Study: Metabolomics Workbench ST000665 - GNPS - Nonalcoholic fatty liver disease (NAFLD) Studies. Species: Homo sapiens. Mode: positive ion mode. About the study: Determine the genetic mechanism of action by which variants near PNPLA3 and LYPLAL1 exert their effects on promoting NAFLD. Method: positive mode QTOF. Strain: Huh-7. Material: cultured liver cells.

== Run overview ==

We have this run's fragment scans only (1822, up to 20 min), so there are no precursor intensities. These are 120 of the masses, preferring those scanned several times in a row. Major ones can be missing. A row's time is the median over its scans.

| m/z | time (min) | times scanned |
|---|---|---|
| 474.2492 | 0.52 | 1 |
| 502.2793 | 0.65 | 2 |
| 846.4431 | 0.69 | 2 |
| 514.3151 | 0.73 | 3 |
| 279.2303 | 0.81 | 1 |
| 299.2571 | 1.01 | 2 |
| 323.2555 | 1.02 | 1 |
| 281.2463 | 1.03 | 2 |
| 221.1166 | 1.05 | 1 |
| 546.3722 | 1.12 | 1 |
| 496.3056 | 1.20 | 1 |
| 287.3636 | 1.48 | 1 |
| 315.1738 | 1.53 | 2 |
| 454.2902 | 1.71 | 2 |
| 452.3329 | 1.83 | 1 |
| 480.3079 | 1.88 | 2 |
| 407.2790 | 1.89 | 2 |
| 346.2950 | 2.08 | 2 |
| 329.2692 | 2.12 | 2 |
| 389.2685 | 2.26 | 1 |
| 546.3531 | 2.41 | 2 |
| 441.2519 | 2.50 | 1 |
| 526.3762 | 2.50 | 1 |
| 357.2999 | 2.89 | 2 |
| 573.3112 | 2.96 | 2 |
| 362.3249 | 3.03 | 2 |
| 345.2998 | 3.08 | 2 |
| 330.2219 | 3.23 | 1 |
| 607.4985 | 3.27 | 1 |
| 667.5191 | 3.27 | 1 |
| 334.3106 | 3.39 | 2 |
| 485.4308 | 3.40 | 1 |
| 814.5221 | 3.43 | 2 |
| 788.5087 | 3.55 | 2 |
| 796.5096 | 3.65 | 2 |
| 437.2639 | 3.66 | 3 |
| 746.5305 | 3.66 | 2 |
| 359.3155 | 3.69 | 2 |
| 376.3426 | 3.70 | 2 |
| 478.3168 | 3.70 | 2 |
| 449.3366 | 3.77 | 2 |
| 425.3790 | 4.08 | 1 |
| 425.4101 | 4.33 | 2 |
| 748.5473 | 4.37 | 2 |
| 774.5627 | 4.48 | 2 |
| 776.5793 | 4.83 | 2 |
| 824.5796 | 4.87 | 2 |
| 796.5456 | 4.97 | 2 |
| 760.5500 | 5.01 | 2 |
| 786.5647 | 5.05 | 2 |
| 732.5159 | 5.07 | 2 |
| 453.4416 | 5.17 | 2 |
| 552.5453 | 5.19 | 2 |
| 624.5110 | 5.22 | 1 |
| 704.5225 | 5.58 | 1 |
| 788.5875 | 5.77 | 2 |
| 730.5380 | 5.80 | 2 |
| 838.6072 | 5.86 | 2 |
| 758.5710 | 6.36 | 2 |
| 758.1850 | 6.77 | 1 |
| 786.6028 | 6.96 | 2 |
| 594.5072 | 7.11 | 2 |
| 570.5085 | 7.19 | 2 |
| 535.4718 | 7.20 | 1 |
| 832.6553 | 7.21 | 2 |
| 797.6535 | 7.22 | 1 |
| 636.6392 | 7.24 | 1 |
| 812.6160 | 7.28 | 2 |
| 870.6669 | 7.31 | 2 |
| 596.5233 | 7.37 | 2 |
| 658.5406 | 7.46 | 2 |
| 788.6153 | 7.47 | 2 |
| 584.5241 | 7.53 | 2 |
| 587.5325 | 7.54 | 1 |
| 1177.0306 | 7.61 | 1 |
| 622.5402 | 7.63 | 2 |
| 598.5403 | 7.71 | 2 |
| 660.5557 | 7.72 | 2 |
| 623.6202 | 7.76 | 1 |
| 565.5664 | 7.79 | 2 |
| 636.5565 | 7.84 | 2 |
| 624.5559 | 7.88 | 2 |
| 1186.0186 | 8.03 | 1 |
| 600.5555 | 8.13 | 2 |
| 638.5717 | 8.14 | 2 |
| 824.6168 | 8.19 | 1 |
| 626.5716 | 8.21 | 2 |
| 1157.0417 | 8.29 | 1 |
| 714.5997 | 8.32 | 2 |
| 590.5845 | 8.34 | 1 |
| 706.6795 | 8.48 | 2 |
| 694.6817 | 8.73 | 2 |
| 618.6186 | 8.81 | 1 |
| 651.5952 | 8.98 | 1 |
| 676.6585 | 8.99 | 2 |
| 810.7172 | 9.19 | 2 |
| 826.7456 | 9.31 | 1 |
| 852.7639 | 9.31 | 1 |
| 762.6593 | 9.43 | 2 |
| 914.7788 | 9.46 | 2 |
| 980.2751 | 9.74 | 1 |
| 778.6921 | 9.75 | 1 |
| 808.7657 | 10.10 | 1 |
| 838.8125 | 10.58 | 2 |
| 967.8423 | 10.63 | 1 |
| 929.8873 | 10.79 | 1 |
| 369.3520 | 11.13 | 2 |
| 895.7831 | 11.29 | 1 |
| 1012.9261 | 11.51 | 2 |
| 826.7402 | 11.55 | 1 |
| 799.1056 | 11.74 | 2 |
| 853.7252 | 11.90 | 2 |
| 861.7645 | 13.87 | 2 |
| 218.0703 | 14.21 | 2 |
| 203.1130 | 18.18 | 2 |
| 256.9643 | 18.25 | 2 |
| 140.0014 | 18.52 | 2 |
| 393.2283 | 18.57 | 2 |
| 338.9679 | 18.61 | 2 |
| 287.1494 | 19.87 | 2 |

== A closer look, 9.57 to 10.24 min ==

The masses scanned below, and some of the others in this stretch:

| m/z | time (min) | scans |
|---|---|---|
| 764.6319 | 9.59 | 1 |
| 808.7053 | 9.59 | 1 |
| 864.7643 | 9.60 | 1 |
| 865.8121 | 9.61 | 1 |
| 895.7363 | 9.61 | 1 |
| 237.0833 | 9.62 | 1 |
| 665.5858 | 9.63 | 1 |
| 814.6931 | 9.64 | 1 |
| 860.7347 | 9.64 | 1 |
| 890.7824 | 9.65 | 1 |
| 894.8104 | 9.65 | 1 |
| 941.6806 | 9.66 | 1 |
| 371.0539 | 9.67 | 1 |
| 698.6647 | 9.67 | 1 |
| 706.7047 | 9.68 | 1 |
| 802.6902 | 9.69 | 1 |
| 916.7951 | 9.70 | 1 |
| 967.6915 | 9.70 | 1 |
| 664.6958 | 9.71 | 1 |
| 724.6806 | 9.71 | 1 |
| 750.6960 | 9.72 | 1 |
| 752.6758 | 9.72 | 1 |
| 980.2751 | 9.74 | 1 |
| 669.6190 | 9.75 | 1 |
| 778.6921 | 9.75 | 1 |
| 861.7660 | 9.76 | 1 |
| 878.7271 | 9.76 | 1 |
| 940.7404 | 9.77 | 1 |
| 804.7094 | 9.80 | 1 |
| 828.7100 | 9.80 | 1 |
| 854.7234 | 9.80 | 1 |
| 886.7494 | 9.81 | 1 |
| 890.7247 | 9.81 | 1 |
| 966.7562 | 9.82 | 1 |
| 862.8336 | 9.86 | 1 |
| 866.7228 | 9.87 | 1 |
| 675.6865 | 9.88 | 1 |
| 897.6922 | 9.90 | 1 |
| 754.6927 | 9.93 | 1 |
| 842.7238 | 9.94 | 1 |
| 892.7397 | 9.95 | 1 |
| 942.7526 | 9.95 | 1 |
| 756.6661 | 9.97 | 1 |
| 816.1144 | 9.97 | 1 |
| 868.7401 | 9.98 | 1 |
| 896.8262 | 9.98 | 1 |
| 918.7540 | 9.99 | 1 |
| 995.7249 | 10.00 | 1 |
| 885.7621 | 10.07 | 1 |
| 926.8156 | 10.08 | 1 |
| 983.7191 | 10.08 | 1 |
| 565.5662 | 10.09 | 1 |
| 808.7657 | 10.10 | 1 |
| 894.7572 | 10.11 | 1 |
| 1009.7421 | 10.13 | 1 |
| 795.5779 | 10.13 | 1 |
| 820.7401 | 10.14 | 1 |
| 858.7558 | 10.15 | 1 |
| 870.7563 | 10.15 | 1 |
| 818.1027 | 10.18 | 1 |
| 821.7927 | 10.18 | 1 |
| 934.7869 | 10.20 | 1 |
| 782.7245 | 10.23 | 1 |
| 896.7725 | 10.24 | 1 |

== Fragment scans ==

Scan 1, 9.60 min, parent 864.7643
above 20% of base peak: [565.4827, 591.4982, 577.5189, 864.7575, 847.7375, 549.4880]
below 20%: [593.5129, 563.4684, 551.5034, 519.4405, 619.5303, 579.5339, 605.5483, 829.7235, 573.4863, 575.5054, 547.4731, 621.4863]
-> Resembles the [M+NH4]+ spectrum of TG 49:1 (m/z 836.7702); the precursor differs by +CO. Likely C53H98O7, observed as [M+NH4]+. The formula is firmer than the structure.
Fragment ions: 549.4880: C35H65O4+; 551.5034: C35H67O4+; 563.4684: C35H63O5+; 565.4827: C35H65O5+; 577.5189: C37H69O4+; 591.4982: C37H67O5+; 593.5129: C37H69O5+; 619.5303: C39H71O5+; 864.7575: C53H102NO7+ precursor

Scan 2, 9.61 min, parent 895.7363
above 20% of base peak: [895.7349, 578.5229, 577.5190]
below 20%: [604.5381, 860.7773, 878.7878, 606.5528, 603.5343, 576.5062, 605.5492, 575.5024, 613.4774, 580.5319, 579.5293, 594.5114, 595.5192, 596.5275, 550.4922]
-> Best ion formula, uncertain: C55H100NaO7+.

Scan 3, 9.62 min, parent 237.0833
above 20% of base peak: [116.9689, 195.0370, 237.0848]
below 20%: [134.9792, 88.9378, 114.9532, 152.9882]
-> Reads as inorganic or metal-containing ion.

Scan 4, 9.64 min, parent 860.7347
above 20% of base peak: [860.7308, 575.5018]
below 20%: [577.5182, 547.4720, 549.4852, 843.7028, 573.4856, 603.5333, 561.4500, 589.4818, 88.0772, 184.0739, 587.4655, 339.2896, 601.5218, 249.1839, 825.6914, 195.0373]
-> Best ion formula, uncertain: C53H98NO7+.
Fragment ions: 339.2896: C21H39O3+; 547.4720: C35H63O4+; 561.4500: C35H61O5+; 573.4856: C37H65O4+; 575.5018: C37H67O4+; 577.5182: C37H69O4+; 587.4655: C37H63O5+; 589.4818: C37H65O5+; 601.5218: C39H69O4+; 603.5333: C39H71O4+; 860.7308: C53H98NO7+ precursor

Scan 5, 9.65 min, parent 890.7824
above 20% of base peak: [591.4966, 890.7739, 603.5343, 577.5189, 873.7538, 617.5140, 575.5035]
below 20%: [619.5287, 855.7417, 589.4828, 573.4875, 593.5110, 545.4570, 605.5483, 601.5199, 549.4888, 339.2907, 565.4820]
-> Level 3: C55H100O7 | [M+NH4]+ | TG 52:3;O or isomer. (triacylglycerol).
Fragment ions: 577.5189: C37H69O4+; 589.4828: C37H65O5+; 591.4966: C37H67O5+; 601.5199: C39H69O4+; 603.5343: C39H71O4+; 617.5140: C39H69O5+; 890.7739: C55H104NO7+ precursor

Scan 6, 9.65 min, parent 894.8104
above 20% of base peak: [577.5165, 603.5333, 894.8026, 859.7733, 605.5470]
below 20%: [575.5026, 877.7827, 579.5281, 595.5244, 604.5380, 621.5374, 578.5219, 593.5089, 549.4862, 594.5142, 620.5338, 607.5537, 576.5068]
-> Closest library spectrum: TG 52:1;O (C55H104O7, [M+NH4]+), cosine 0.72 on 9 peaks; too weak to name it. No formula scored well. Losses from the precursor: NH3 to 877.7827, H2O + NH3 to 859.7733.

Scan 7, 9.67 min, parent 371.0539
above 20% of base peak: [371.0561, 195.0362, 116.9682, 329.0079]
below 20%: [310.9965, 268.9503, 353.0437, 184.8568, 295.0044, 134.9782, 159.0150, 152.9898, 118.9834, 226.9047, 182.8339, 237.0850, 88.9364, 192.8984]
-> Reads as metal adduct ion.

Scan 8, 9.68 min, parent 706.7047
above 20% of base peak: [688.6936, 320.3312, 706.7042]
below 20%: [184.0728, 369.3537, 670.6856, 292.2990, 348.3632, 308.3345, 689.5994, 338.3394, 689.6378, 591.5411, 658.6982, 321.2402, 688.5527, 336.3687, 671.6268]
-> C46H92NO3+; most likely C46H91NO3 as [M+H]+. No structure assigned. Class: Sphingolipids.
Fragment ions: 292.2990: C20H38N+; 320.3312: C22H42N+; 369.3537: C27H45+; 670.6856: C46H88NO+; 688.6936: C46H90NO2+; 706.7042: C46H92NO3+ precursor

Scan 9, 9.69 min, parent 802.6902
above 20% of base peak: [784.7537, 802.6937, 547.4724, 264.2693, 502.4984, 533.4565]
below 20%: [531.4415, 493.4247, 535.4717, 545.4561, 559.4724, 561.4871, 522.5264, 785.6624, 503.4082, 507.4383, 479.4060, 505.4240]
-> The ion is C50H92NO6+. Class: Glycerolipids.
Fragment ions: 264.2693: C18H34N+; 493.4247: C31H57O4+; 502.4984: C34H64NO+; 503.4082: C32H55O4+; 522.5264: C34H68NO2+; 531.4415: C34H59O4+; 533.4565: C34H61O4+; 535.4717: C34H63O4+; 545.4561: C35H61O4+; 547.4724: C35H63O4+; 559.4724: C36H63O4+; 561.4871: C36H65O4+; 785.6624: C50H89O6+; 802.6937: C50H92NO6+ precursor

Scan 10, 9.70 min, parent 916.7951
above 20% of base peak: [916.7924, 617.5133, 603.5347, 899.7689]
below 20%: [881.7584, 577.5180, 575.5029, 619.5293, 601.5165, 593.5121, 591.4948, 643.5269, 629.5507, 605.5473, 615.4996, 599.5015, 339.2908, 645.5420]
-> C57H106NO7+; most likely C57H102O7 as [M+NH4]+. No structure assigned. Class: Glycerolipids.
Fragment ions: 575.5029: C37H67O4+; 577.5180: C37H69O4+; 593.5121: C37H69O5+; 599.5015: C39H67O4+; 601.5165: C39H69O4+; 603.5347: C39H71O4+; 615.4996: C39H67O5+; 617.5133: C39H69O5+; 619.5293: C39H71O5+; 629.5507: C41H73O4+; 643.5269: C41H71O5+; 881.7584: C57H101O6+; 899.7689: C57H103O7+; 916.7924: C57H106NO7+ precursor

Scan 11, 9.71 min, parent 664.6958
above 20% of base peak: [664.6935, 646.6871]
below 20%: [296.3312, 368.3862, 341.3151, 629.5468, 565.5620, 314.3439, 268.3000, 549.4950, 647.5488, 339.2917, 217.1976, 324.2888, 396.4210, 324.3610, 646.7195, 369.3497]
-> C44H90NO2+; most likely C44H89NO2 as [M+H]+. No structure assigned.
Fragment ions: 268.3000: C18H38N+; 296.3312: C20H42N+; 314.3439: C20H44NO+; 396.4210: C26H54NO+; 646.6871: C44H88NO+; 664.6935: C44H90NO2+ precursor
Possible structures for C44H89NO2 [M+H]+ (probability): CCCCCCCCCCCCCCCCCCCCCCCC(=O)NC(C)C(O)CCCCCCCCCCCCCCCCC (in silico) 0.06; N-[(2S,3R)-3-hydroxyoctadecan-2-yl]hexacosanamide, CCCCCCCCCCCCCCCCCCCCCCCCCC(=O)NC(C)C(O)CCCCCCCCCCCCCCC 0.06; CCCCCCCCCCCCCCCCCCCCCCCC(=O)NC(CCC)C(O)CCCCCCCCCCCCCCC (in silico) 0.03; CCCCCCCCCCCCCCCCCCCCCCCC(=O)NC(CO)CCCCCCCCCCCCCCCCCC (in silico) 0.03; not listed 0.82

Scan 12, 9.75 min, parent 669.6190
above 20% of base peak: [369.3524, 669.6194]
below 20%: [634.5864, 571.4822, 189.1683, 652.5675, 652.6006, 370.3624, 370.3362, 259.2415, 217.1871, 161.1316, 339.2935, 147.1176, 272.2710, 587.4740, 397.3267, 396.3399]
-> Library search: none. Ranked ion formulas (unconfirmed): C45H81O3+, score 0.48.

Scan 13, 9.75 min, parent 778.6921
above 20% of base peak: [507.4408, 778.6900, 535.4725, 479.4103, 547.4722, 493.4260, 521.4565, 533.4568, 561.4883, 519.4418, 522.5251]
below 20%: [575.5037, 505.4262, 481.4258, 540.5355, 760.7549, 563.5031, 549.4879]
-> The ion is C48H92NO6+. Class: Glycerolipids.
Fragment ions: 479.4103: C30H55O4+; 481.4258: C30H57O4+; 493.4260: C31H57O4+; 505.4262: C32H57O4+; 507.4408: C32H59O4+; 519.4418: C33H59O4+; 521.4565: C33H61O4+; 522.5251: C34H68NO2+; 533.4568: C34H61O4+; 535.4725: C34H63O4+; 540.5355: C34H70NO3+; 547.4722: C35H63O4+; 549.4879: C35H65O4+; 561.4883: C36H65O4+; 563.5031: C36H67O4+; 575.5037: C37H67O4+; 778.6900: C48H92NO6+ precursor

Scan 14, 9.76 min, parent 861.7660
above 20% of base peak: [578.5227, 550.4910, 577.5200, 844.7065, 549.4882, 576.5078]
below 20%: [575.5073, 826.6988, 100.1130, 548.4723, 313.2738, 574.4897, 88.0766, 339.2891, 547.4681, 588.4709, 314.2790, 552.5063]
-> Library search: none. No formula scored well. By mass alone: 100.1130 C6H14N+, 88.0766 C4H10NO+.

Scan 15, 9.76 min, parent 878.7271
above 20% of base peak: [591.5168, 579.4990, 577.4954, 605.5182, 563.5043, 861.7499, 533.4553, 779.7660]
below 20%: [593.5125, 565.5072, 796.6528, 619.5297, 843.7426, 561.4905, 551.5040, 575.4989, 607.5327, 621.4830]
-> The ion is C56H96NO6+. Class: Glycerolipids.
Fragment ions: 533.4553: C34H61O4+; 551.5040: C35H67O4+; 561.4905: C36H65O4+; 563.5043: C36H67O4+; 577.4954: C40H65O2+; 579.4990: C36H67O5+; 591.5168: C41H67O2+; 593.5125: C37H69O5+; 607.5327: C38H71O5+; 619.5297: C39H71O5+

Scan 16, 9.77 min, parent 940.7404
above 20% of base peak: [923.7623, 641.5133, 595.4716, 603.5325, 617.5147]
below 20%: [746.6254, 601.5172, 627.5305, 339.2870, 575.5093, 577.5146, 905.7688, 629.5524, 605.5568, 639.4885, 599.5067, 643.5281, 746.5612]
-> The ion is C61H98NO6+. Class: Glycerolipids.
Fragment ions: 595.4716: C39H63O4+; 599.5067: C39H67O4+; 601.5172: C39H69O4+; 603.5325: C39H71O4+; 617.5147: C39H69O5+; 629.5524: C41H73O4+; 641.5133: C41H69O5+; 643.5281: C41H71O5+; 746.6254: C53H80NO+

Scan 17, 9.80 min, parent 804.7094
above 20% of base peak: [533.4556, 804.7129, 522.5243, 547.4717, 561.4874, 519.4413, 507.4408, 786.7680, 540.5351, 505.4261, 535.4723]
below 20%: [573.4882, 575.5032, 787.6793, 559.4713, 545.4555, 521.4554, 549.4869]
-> Best ion formula, uncertain: C50H94NO6+. Class: Glycerolipids.
Fragment ions: 505.4261: C32H57O4+; 507.4408: C32H59O4+; 519.4413: C33H59O4+; 521.4554: C33H61O4+; 522.5243: C34H68NO2+; 533.4556: C34H61O4+; 535.4723: C34H63O4+; 540.5351: C34H70NO3+; 545.4555: C35H61O4+; 547.4717: C35H63O4+; 549.4869: C35H65O4+; 559.4713: C36H63O4+; 561.4874: C36H65O4+; 573.4882: C37H65O4+; 575.5032: C37H67O4+; 787.6793: C50H91O6+; 804.7129: C50H94NO6+ precursor

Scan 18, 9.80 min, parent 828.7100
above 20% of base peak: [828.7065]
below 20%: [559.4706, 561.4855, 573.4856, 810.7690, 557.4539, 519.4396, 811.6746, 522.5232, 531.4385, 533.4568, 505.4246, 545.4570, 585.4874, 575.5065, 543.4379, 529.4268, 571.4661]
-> The ion is C52H94NO6+. Class: Glycerolipids.
Fragment ions: 505.4246: C32H57O4+; 519.4396: C33H59O4+; 522.5232: C34H68NO2+; 529.4268: C34H57O4+; 531.4385: C34H59O4+; 533.4568: C34H61O4+; 545.4570: C35H61O4+; 559.4706: C36H63O4+; 561.4855: C36H65O4+; 573.4856: C37H65O4+; 575.5065: C37H67O4+; 585.4874: C38H65O4+; 828.7065: C52H94NO6+ precursor

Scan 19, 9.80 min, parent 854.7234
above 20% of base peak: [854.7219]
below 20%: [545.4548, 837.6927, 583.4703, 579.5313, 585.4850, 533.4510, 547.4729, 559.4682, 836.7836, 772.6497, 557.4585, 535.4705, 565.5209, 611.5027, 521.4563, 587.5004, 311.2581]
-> Best ion formula, uncertain: C54H96NO6+. Class: Glycerolipids.
Fragment ions: 311.2581: C19H35O3+; 521.4563: C33H61O4+; 535.4705: C34H63O4+; 545.4548: C35H61O4+; 547.4729: C35H63O4+; 557.4585: C36H61O4+; 565.5209: C36H69O4+; 583.4703: C38H63O4+; 611.5027: C40H67O4+; 772.6497: C48H86NO6+; 854.7219: C54H96NO6+ precursor

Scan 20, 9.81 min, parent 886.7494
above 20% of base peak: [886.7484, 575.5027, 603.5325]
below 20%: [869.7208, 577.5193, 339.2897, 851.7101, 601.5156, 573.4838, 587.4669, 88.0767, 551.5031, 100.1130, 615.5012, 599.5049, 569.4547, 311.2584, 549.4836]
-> Best ion formula, uncertain: C55H100NO7+.
Fragment ions: 311.2584: C19H35O3+; 339.2897: C21H39O3+; 551.5031: C35H67O4+; 569.4547: C37H61O4+; 575.5027: C37H67O4+; 577.5193: C37H69O4+; 587.4669: C37H63O5+; 599.5049: C39H67O4+; 603.5325: C39H71O4+; 615.5012: C39H67O5+; 851.7101: C55H95O6+; 869.7208: C55H97O7+; 886.7484: C55H100NO7+ precursor

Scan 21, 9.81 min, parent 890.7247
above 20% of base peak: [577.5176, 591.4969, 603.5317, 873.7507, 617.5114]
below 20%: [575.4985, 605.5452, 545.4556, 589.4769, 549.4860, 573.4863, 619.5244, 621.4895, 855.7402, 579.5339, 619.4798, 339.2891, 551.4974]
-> C57H96NO6+; most likely C57H92O6 as [M+NH4]+. No structure assigned.
Fragment ions: 339.2891: C21H39O3+; 545.4556: C35H61O4+; 549.4860: C35H65O4+; 573.4863: C37H65O4+; 577.5176: C37H69O4+; 579.5339: C37H71O4+; 591.4969: C37H67O5+; 617.5114: C39H69O5+; 621.4895: C41H65O4+

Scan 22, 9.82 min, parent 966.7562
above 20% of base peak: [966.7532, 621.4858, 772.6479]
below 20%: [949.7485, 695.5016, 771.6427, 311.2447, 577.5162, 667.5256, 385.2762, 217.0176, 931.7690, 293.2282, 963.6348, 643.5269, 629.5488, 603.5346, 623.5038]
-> The ion is C63H100NO6+. Class: Glycerolipids.
Fragment ions: 385.2762: C25H37O3+; 621.4858: C41H65O4+; 695.5016: C47H67O4+; 771.6427: C56H83O+; 772.6479: C48H86NO6+; 949.7485: C63H99NO5+•; 966.7532: C63H100NO6+ precursor

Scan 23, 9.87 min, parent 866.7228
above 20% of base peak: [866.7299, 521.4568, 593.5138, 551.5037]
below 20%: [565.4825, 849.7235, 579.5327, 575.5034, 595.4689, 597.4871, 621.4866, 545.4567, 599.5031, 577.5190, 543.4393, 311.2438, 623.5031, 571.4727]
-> The ion is C55H96NO6+. Class: Glycerolipids.
Fragment ions: 521.4568: C33H61O4+; 543.4393: C35H59O4+; 545.4567: C35H61O4+; 551.5037: C35H67O4+; 565.4825: C35H65O5+; 571.4727: C37H63O4+; 575.5034: C37H67O4+; 577.5190: C37H69O4+; 579.5327: C37H71O4+; 593.5138: C37H69O5+; 597.4871: C39H65O4+; 599.5031: C39H67O4+; 621.4866: C41H65O4+; 623.5031: C41H67O4+; 849.7235: C55H95NO5+•; 866.7299: C55H96NO6+ precursor

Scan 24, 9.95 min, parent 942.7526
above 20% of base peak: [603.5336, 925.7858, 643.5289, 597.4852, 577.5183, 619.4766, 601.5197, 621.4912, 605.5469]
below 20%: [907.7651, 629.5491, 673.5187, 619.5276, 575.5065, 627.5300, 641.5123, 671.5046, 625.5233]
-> Lipid: TG 58:11 (C61H96O6, [M+NH4]+).
Fragment ions: 575.5065: C37H67O4+; 577.5183: C37H69O4+; 597.4852: C39H65O4+; 601.5197: C39H69O4+; 603.5336: C39H71O4+; 619.4766: C41H63O4+; 621.4912: C41H65O4+; 629.5491: C41H73O4+; 641.5123: C41H69O5+; 643.5289: C41H71O5+; 671.5046: C45H67O4+; 673.5187: C45H69O4+

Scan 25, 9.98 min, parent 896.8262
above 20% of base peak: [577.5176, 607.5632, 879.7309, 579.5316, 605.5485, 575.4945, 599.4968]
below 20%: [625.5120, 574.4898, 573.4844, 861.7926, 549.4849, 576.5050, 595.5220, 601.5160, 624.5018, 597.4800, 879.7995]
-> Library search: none. No formula scored well. Losses from the precursor: NH3 to 879.7995, H2O + NH3 to 861.7926.

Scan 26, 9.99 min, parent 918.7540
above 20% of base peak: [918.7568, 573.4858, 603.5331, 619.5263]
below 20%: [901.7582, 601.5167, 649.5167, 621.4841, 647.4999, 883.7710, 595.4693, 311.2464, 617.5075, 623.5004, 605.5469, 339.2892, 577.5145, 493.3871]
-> The ion is C59H100NO6+. Class: Glycerolipids.
Fragment ions: 339.2892: C21H39O3+; 573.4858: C37H65O4+; 601.5167: C39H69O4+; 603.5331: C39H71O4+; 649.5167: C43H69O4+; 901.7582: C59H99NO5+•; 918.7568: C59H100NO6+ precursor

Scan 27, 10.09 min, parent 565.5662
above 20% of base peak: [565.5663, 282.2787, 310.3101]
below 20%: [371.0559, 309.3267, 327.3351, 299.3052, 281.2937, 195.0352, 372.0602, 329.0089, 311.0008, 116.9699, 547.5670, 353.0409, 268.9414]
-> Best ion formula, uncertain: C36H73N2O2+. The call may need more than this one scan.
Fragment ions: 282.2787: C18H36NO+; 299.3052: C18H39N2O+; 309.3267: C20H41N2+; 310.3101: C20H40NO+; 565.5663: C36H73N2O2+ precursor
Possible structures for C36H72N2O2 [M+H]+ (probability): N-[2-(hexadecanoylamino)ethyl]octadecanamide, CCCCCCCCCCCCCCCCCC(=O)NCCNC(=O)CCCCCCCCCCCCCCC 0.11; CCCCCCCCCCCCCCCC(=O)NCCN(CC)C(=O)CCCCCCCCCCCCCCC (in silico) 0.05; not listed 0.84

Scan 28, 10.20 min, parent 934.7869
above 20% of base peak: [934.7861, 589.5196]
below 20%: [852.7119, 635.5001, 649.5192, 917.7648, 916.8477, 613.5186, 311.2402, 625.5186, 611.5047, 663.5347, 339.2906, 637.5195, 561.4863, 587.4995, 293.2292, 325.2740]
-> The ion is C60H104NO6+. Class: Glycerolipids.
Fragment ions: 339.2906: C21H39O3+; 589.5196: C38H69O4+; 611.5047: C40H67O4+; 613.5186: C40H69O4+; 625.5186: C41H69O4+; 637.5195: C42H69O4+; 649.5192: C43H69O4+; 663.5347: C44H71O4+; 852.7119: C54H94NO6+; 917.7648: C60H101O6+; 934.7861: C60H104NO6+ precursor

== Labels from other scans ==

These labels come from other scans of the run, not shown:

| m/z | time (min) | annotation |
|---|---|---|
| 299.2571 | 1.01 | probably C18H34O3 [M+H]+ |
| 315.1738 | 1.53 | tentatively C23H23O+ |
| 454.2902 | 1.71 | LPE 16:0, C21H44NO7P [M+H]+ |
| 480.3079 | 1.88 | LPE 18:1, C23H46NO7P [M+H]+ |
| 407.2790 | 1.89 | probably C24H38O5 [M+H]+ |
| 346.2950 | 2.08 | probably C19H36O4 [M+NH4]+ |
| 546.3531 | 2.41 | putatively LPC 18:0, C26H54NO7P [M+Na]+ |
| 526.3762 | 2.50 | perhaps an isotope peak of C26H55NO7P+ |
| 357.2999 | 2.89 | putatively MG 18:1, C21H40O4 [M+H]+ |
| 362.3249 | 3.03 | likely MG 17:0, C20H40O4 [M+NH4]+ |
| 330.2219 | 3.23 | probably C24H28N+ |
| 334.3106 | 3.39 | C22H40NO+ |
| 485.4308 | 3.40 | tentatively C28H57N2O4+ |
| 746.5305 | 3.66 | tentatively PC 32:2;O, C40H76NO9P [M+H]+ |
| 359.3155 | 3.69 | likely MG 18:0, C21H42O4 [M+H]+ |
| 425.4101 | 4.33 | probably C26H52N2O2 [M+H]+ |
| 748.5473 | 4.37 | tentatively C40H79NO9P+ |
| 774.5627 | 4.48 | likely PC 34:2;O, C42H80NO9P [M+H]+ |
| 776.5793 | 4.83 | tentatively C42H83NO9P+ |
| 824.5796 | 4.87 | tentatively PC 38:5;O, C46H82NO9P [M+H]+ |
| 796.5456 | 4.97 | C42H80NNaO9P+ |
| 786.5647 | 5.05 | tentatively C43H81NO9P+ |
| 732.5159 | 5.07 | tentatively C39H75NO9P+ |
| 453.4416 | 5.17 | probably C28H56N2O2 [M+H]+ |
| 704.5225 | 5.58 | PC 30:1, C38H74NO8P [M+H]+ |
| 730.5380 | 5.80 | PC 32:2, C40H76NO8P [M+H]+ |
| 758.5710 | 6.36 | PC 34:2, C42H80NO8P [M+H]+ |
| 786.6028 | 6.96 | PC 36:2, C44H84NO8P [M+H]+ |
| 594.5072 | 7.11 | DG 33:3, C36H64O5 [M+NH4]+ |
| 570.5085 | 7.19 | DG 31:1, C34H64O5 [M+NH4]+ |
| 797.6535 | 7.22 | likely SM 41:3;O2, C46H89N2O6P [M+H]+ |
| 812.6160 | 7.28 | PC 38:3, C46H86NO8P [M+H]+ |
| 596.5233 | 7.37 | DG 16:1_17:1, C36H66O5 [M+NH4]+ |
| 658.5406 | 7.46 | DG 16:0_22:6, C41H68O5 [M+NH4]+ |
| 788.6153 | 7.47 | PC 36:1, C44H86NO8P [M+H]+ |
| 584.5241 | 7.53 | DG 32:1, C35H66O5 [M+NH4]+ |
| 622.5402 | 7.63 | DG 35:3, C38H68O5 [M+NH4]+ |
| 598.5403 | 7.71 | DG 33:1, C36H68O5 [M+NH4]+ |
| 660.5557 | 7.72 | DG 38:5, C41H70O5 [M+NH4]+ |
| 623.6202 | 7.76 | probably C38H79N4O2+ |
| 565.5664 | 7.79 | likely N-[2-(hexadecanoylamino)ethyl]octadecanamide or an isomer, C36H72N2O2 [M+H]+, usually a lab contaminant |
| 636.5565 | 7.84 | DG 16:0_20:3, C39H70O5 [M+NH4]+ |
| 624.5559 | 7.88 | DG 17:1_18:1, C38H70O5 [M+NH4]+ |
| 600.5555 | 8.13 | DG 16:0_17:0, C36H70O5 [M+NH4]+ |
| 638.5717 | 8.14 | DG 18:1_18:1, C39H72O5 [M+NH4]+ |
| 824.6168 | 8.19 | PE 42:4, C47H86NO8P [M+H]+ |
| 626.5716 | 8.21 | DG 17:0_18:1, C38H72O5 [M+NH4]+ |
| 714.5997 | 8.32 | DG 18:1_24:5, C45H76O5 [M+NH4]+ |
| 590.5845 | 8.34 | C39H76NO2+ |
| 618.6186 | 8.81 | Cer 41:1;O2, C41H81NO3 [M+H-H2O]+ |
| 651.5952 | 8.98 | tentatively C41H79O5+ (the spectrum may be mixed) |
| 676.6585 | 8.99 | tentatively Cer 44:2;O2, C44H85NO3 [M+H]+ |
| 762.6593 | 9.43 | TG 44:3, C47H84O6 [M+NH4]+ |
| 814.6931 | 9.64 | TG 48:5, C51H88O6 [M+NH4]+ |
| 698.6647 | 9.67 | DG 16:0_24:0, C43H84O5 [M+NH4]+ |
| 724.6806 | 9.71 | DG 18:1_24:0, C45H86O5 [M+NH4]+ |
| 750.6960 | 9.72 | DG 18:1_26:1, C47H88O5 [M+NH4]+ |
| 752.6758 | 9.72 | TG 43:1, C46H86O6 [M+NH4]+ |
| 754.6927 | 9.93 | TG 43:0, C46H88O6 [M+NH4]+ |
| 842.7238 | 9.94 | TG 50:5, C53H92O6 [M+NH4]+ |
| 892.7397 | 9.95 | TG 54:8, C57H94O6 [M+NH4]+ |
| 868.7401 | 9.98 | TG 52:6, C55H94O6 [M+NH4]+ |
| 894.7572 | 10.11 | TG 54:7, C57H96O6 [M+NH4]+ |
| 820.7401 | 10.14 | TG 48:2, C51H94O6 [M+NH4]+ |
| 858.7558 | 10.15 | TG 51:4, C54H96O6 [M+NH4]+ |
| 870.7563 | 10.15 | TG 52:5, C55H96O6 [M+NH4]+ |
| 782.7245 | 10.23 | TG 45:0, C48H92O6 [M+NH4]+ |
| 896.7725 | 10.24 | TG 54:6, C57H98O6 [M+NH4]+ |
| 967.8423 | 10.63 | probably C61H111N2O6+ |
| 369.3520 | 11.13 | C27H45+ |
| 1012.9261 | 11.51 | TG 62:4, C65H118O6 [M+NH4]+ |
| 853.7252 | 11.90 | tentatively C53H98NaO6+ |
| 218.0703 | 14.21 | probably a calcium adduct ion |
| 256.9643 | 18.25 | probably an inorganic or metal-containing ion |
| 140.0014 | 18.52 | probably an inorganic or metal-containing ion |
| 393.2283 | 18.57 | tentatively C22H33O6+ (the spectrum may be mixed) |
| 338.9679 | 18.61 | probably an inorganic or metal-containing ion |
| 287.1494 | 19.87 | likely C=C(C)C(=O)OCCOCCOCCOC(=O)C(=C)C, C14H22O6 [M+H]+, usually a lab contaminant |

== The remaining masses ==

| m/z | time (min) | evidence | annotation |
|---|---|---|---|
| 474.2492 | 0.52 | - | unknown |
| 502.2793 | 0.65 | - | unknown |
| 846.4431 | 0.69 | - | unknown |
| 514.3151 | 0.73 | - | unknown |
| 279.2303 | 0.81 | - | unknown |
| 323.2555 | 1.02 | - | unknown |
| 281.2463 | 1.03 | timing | probably [M+H-H2O]+ of the molecule that gives 299.2571 (C18H34O3) |
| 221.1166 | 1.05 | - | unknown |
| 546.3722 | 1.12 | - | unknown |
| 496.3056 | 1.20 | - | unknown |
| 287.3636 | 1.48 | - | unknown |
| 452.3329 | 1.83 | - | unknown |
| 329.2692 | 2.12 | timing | probably [M+H]+ of the molecule that gives 346.2950 (C19H36O4) |
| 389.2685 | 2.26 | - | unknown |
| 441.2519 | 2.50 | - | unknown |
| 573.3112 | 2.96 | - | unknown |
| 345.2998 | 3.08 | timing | probably [M+H]+ of the molecule that gives 362.3249 (likely MG 17:0) |
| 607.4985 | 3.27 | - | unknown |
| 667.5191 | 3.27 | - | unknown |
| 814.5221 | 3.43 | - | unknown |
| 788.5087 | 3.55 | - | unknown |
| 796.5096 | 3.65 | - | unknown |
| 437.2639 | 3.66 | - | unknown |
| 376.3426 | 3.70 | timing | probably [M+NH4]+ of the molecule that gives 359.3155 (likely MG 18:0) |
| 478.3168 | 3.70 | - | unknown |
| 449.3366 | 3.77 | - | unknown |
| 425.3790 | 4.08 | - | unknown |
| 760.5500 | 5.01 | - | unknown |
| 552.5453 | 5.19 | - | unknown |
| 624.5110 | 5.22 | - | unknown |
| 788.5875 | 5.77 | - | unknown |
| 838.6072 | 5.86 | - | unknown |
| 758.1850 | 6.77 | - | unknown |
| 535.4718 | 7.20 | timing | probably [M+H-H2O]+ of the molecule that gives 570.5085 (DG 31:1) |
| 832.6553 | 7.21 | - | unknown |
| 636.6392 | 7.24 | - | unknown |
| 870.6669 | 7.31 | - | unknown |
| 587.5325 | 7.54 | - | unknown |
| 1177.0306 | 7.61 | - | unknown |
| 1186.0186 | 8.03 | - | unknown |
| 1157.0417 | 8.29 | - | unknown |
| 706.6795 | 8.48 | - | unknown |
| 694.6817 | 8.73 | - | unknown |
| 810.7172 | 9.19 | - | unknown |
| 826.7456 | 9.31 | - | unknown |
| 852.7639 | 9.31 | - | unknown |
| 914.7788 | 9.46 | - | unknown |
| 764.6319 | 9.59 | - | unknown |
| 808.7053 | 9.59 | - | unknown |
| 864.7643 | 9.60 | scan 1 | probably C53H98O7 [M+NH4]+ |
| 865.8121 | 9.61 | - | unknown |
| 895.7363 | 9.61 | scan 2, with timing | probably [M+Na]+ of the molecule that gives 890.7824 (tentatively TG 52:3;O or an isomer) |
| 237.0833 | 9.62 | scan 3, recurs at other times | probably an inorganic or metal-containing ion (perhaps background, or a peak's tail) |
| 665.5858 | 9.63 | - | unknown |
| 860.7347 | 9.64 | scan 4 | tentatively C53H98NO7+ |
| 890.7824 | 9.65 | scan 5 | tentatively TG 52:3;O or an isomer, C55H100O7 [M+NH4]+ |
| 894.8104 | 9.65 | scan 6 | unknown |
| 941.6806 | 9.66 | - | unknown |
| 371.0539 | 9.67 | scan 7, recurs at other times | probably a metal adduct ion (perhaps background, or a peak's tail) |
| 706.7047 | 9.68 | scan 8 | probably C46H91NO3 [M+H]+ |
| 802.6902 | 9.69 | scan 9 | C50H92NO6+ |
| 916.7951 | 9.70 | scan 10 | probably C57H102O7 [M+NH4]+ |
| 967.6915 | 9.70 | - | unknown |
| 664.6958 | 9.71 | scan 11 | probably C44H89NO2 [M+H]+ |
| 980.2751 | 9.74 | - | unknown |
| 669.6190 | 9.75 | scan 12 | unknown |
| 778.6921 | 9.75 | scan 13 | C48H92NO6+ |
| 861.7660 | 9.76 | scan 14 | unknown |
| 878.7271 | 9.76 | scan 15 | C56H96NO6+ |
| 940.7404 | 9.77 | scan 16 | C61H98NO6+ |
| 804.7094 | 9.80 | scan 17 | tentatively C50H94NO6+ |
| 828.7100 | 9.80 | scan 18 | C52H94NO6+ |
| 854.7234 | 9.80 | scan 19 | tentatively C54H96NO6+ |
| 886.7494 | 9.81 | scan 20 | tentatively C55H100NO7+ |
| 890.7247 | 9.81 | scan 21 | probably C57H92O6 [M+NH4]+ |
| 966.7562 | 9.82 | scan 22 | C63H100NO6+ |
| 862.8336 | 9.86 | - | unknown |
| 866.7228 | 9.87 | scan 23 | C55H96NO6+ |
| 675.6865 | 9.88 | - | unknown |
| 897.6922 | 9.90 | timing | probably [M+Na]+ of the molecule that gives 892.7397 (TG 54:8) |
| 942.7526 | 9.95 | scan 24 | TG 58:11, C61H96O6 [M+NH4]+ |
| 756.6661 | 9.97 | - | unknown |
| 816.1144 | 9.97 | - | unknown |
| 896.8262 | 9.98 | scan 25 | unknown |
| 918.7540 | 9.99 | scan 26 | C59H100NO6+ |
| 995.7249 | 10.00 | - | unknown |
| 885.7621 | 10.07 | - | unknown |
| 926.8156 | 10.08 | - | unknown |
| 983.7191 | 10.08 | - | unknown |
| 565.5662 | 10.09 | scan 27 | tentatively C36H73N2O2+ |
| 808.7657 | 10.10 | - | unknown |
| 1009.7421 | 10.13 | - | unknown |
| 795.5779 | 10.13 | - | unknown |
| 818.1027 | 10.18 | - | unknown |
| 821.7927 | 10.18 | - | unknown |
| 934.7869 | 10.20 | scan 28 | C60H104NO6+ |
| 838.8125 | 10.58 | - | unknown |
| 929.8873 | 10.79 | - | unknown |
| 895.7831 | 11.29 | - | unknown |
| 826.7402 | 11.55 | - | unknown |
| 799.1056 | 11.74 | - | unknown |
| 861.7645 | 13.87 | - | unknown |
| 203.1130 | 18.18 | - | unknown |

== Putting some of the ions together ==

- At 1.01 min, 2 masses probably come from one molecule, C18H34O3: 299.2571 [M+H]+ and 281.2463 [M+H-H2O]+.
- At 2.08 min, 2 masses probably come from one molecule, C19H36O4: 346.2950 [M+NH4]+ and 329.2692 [M+H]+.
- At 3.03 min, 2 masses probably come from one molecule, likely MG 17:0 (C20H40O4): 362.3249 [M+NH4]+ and 345.2998 [M+H]+.
- At 3.69 min, 2 masses probably come from one molecule, likely MG 18:0 (C21H42O4): 359.3155 [M+H]+ and 376.3426 [M+NH4]+.
- At 7.19 min, 2 masses probably come from one molecule, DG 31:1 (C34H64O5): 570.5085 [M+NH4]+ and 535.4718 [M+H-H2O]+.
- At 9.65 min, 2 masses probably come from one molecule, tentatively TG 52:3;O or an isomer (C55H100O7): 890.7824 [M+NH4]+ and 895.7363 [M+Na]+.
- At 9.95 min, 2 masses probably come from one molecule, TG 54:8 (C57H94O6): 892.7397 [M+NH4]+ and 897.6922 [M+Na]+.